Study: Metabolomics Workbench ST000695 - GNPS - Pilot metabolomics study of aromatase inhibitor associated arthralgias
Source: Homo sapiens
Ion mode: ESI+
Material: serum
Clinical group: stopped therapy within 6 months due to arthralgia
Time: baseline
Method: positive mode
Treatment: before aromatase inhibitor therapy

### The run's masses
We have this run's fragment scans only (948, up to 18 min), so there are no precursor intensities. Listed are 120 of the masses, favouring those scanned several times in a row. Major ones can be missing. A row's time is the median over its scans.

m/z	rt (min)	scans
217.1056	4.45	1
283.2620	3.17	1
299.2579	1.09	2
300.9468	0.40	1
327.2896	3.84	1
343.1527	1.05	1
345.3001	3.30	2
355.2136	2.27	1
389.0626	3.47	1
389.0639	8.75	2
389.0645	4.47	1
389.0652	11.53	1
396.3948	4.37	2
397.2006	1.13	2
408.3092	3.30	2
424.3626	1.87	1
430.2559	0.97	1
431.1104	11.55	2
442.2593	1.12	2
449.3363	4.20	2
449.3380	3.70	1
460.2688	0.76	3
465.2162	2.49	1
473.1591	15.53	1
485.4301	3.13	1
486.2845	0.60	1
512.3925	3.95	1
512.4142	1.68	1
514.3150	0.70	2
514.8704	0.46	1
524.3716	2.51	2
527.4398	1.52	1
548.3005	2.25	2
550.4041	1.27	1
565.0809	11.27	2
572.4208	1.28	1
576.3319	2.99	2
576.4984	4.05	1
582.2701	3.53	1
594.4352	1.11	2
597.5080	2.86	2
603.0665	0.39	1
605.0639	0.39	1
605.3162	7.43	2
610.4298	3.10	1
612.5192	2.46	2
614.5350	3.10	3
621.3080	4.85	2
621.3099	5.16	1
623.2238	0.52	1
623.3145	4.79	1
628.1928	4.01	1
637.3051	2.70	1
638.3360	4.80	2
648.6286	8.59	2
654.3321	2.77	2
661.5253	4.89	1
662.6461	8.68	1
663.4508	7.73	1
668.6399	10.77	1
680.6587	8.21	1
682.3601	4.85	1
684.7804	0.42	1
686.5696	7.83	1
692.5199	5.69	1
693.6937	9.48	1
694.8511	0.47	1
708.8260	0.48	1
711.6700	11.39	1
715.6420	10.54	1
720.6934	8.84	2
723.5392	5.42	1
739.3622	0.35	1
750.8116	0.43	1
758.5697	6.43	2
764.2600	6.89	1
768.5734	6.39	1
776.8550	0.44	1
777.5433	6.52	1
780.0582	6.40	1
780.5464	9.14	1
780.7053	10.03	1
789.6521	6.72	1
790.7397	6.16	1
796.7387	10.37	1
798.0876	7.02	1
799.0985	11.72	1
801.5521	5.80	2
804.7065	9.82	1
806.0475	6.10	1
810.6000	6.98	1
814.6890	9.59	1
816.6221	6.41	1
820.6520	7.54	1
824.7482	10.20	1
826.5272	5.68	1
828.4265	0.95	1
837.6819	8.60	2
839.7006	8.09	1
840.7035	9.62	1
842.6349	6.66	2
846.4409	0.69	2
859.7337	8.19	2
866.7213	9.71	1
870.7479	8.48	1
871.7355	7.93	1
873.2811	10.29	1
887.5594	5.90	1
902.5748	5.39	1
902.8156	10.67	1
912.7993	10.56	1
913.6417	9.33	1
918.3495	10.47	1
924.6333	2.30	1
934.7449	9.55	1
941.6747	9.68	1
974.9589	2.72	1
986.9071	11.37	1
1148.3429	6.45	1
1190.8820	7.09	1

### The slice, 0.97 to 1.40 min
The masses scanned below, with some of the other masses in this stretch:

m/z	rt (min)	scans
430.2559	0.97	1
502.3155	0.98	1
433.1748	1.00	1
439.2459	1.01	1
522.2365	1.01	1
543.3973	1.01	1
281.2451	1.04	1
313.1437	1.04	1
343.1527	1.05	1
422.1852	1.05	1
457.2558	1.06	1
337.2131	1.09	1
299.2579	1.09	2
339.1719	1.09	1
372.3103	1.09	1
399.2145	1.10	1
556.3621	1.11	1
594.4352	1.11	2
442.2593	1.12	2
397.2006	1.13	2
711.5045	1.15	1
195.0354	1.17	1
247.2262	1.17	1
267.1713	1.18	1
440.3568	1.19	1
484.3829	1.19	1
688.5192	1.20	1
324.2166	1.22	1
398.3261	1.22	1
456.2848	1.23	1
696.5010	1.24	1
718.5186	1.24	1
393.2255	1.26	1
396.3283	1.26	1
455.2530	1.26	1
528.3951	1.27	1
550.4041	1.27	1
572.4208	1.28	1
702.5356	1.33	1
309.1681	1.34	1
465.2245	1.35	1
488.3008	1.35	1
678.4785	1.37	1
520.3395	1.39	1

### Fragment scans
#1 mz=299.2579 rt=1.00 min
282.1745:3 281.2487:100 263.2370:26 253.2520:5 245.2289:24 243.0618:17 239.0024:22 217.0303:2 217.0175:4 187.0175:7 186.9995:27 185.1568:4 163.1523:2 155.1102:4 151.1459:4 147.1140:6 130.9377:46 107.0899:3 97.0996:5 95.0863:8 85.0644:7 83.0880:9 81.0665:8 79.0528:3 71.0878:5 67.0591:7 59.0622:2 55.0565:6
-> Precursor loses H2O to 281.2487, 2 H2O to 263.2370. Small ions: 95.0863 C7H11+. No formula scored well. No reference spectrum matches.

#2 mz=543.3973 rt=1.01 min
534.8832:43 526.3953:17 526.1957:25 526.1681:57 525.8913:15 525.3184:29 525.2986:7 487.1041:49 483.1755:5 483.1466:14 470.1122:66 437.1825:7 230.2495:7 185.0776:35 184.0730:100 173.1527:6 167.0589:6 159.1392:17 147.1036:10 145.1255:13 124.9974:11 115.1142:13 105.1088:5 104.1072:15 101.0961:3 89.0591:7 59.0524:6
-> Small ions: 159.1392 C9H19O2+, 104.1072 C5H14NO+, 89.0591 C4H9O2+. No formula scored well. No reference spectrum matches.

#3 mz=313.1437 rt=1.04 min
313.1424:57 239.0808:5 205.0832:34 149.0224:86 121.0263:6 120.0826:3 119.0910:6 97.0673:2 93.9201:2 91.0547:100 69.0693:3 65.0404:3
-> Tentative composition C19H21O4+. A better scan would help confirm this.

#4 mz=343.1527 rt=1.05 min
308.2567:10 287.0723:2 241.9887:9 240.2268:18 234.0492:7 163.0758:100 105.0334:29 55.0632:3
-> Tentatively Di(propylene glycol) dibenzoate, CC(COCC(C)OC(=O)c1ccccc1)OC(=O)c1ccccc1 (C20H22O5, [M+H]+). A better scan would help confirm this. Confidence 0.57.
Annotated peaks:
m/z 105.0334 C7H5O+
m/z 163.0758 C10H11O2+ loss of C10H12O3
Structure candidates for C20H22O5 [M+H]+, most likely first:
Di(propylene glycol) dibenzoate, CC(COCC(C)OC(=O)c1ccccc1)OC(=O)c1ccccc1, p=57%
2-(2-benzoyloxypropoxy)propyl benzoate, CC(COC(=O)c1ccccc1)OCC(C)OC(=O)c1ccccc1, p=10%
3-(3-benzoyloxypropoxy)propyl benzoate, O=C(OCCCOCCCOC(=O)c1ccccc1)c1ccccc1, p=9%
2-(1-benzoyloxypropan-2-yloxy)propyl benzoate, CC(COC(=O)c1ccccc1)OC(C)COC(=O)c1ccccc1, p=8%
none of these, p=16%

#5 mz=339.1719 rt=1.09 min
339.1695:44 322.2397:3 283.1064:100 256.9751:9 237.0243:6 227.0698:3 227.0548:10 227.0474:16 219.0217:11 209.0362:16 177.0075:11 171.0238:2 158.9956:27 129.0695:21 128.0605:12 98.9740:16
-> Tentative composition C20H23N2O3+. Confidence 0.63.
Annotated peaks:
m/z 129.0695 C10H9+
m/z 283.1064 C16H15N2O3+ loss of C4H8
m/z 339.1695 C20H23N2O3+ precursor

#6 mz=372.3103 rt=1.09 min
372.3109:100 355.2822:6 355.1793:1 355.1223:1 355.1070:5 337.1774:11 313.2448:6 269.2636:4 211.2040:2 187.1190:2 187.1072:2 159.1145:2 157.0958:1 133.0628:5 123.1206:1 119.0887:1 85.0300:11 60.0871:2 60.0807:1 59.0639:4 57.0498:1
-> Tentative composition C21H42NO4+. A better scan would help confirm this.

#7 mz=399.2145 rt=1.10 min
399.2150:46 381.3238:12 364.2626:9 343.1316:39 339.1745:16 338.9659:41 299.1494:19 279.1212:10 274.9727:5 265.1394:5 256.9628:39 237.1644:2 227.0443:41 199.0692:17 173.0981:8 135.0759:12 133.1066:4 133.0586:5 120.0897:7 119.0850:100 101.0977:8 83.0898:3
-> Tentative composition C24H31O5+.

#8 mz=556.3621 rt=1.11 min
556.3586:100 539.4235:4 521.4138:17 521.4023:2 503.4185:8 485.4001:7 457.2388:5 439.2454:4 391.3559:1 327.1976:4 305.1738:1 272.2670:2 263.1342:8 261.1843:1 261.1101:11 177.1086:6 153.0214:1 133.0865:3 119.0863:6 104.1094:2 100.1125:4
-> Small ions: 133.0865 C6H13O3+, 119.0863 C9H11+, 100.1125 C6H14N+. Commonly read as 133.0865 (polyethylene glycol unit), though other structures fit. No formula scored well. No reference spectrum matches.

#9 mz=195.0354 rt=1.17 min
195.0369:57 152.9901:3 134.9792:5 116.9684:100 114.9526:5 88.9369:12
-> Reads as inorganic or metal-containing ion. Confidence 0.80.

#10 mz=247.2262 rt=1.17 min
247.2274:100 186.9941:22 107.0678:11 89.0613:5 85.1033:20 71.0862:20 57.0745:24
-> Tentative composition C14H31O3+. A better scan would help confirm this.

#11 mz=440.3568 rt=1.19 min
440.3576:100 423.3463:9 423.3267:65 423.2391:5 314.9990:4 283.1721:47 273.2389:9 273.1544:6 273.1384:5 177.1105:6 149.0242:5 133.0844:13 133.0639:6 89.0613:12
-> Tentative composition C22H50NO7+. A better scan would help confirm this.

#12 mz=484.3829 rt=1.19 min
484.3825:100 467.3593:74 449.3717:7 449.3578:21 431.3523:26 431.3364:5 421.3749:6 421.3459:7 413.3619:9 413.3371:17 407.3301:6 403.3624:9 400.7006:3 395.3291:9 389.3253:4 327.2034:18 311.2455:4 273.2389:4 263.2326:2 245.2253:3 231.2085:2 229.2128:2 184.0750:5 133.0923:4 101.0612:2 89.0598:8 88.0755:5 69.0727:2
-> [M+NH4]+ of C24H50O8; a weak lead is CCCCCCCCCCOCCOCCOCCOCCOCCOCCOCCO or something close to it. Confidence 0.58.
Annotated peaks:
m/z 89.0598 C4H9O2+
m/z 245.2253 C18H29+
m/z 327.2034 C14H31O8+ loss of C10H23N
m/z 389.3253 C22H45O5+
m/z 431.3364 C24H47O6+ loss of 2 H2O + NH3
m/z 467.3593 C24H51O8+ loss of NH3
m/z 484.3825 C24H54NO8+ precursor

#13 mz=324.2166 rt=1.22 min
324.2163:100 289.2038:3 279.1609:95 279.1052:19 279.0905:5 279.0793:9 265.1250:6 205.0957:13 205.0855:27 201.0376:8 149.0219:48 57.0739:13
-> Composition C18H30NO4+; not identified further. A better scan would help confirm this.

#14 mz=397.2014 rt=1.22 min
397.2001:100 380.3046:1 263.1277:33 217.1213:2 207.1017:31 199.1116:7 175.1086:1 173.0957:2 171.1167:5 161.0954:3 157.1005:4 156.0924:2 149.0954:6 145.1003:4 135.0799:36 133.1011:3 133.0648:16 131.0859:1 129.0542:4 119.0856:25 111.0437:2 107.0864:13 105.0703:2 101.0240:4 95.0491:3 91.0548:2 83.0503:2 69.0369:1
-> Tentative composition C24H29O5+. Confidence 0.58.
Annotated peaks:
m/z 91.0548 C7H7+
m/z 95.0491 C6H7O+
m/z 101.0240 C4H5O3+
m/z 105.0703 C8H9+
m/z 107.0864 C8H11+
m/z 111.0437 C6H7O2+
m/z 119.0856 C9H11+
m/z 129.0542 C6H9O3+
m/z 133.0648 C9H9O+
m/z 133.1011 C10H13+
m/z 135.0799 C9H11O+
m/z 145.1003 C11H13+
m/z 149.0954 C10H13O+
m/z 157.1005 C12H13+
m/z 161.0954 C11H13O+
m/z 171.1167 C13H15+
m/z 173.0957 C12H13O+
m/z 199.1116 C14H15O+ loss of C10H14O4
m/z 207.1017 C12H15O3+ loss of C12H14O2
m/z 217.1213 C14H17O2+ loss of C10H12O3
m/z 263.1277 C15H19O4+ loss of C9H10O
m/z 397.2001 C24H29O5+ precursor
Structure candidates for C24H30O6 [M+H-H2O]+, most likely first:
Dimethyldibenzylidene sorbitol, Cc1ccc(C2OC3COC(c4ccc(C)c(C)c4)OC3C(C(O)CO)O2)cc1C, p=10%
Cc1cc(C)cc(C2OC3COC(c4cc(C)cc(C)c4)OC3C(C(O)CO)O2)c1, p=3%
none of these, p=87%

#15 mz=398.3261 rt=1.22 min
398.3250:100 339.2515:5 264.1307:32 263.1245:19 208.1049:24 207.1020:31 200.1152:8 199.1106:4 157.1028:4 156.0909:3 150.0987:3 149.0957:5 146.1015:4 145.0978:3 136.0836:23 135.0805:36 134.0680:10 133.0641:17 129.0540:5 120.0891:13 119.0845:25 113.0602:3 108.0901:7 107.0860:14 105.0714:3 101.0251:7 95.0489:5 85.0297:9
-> Tentative composition C23H44NO4+.

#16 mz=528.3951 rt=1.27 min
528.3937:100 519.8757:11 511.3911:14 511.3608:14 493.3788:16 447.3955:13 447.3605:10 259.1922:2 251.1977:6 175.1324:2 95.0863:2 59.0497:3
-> Small ions: 95.0863 C7H11+, 59.0497 C3H7O+. No formula scored well. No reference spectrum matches.

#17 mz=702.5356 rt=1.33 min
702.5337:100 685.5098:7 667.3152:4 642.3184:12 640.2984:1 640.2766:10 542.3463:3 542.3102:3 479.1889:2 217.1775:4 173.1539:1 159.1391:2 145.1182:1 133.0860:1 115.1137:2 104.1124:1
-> Precursor loses NH3 to 685.5098. Small ions: 159.1391 C9H19O2+. No formula scored well. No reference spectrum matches.

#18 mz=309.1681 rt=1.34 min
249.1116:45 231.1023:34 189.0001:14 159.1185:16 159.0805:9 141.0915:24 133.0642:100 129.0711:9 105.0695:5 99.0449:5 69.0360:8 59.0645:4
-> Tentative composition C17H25O5+. Confidence 0.74.
Annotated peaks:
m/z 99.0449 C5H7O2+
m/z 105.0695 C8H9+
m/z 129.0711 C10H9+ loss of C7H16O5
m/z 133.0642 C9H9O+ loss of C8H16O4
m/z 141.0915 C8H13O2+ loss of C9H12O3
m/z 159.0805 C11H11O+ loss of C6H14O4
m/z 231.1023 C14H15O3+
m/z 249.1116 C14H17O4+ loss of C3H8O

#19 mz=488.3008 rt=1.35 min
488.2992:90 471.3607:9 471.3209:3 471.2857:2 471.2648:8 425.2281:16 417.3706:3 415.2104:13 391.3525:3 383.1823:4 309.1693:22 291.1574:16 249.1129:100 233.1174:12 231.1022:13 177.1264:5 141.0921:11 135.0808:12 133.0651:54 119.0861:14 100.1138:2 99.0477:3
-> Tentative composition C28H42NO6+. Confidence 0.89.
Annotated peaks:
m/z 119.0861 C9H11+
m/z 133.0651 C9H9O+
m/z 135.0808 C9H11O+
m/z 141.0921 C8H13O2+
m/z 231.1022 C14H15O3+
m/z 233.1174 C14H17O3+
m/z 249.1129 C14H17O4+
m/z 309.1693 C17H25O5+ loss of C11H17NO
m/z 415.2104 C24H31O6+ loss of C4H11N
m/z 488.2992 C28H42NO6+ precursor

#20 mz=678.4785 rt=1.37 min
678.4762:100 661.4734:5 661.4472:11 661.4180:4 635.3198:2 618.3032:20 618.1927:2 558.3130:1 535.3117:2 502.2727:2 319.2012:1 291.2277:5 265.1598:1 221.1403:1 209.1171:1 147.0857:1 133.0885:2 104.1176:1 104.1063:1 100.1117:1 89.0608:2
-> Composition C35H68NO11+; not identified further.

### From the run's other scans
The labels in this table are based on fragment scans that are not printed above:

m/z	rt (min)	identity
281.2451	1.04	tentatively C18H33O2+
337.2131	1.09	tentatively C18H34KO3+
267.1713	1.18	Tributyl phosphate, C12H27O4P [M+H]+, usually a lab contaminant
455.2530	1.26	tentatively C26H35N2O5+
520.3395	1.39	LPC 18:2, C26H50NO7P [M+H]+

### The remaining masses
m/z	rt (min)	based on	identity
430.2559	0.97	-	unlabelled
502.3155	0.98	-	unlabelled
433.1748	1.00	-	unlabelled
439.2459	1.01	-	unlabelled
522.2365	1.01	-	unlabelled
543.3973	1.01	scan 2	unlabelled
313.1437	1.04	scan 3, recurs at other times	tentatively C19H21O4+ (perhaps background, or a peak's tail)
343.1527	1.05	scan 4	tentatively Di(propylene glycol) dibenzoate, C20H22O5 [M+H]+, usually a lab contaminant
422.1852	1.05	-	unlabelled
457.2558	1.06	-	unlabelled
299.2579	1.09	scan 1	unlabelled
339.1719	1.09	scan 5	tentatively C20H23N2O3+
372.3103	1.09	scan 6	tentatively C21H42NO4+
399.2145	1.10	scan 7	tentatively C24H31O5+
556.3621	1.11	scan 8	unlabelled
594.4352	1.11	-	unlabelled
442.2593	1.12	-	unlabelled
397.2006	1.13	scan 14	tentatively C24H29O5+
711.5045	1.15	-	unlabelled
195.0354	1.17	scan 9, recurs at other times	probably an inorganic or metal-containing ion (perhaps background, or a peak's tail)
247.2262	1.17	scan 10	tentatively C14H31O3+
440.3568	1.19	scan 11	tentatively C22H50NO7+
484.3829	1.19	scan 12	tentatively CCCCCCCCCCOCCOCCOCCOCCOCCOCCOCCO or an isomer, C24H50O8 [M+NH4]+, usually a lab contaminant
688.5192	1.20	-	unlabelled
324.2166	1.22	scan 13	probably C18H30NO4+
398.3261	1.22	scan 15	tentatively C23H44NO4+
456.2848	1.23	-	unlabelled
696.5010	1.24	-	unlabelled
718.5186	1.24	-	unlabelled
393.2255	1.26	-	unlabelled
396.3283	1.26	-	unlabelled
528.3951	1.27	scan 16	unlabelled
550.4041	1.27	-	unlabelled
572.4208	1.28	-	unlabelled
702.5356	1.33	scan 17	unlabelled
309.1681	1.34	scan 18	tentatively C17H25O5+
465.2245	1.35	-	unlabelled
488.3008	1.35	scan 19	tentatively C28H42NO6+
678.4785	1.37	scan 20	probably C35H68NO11+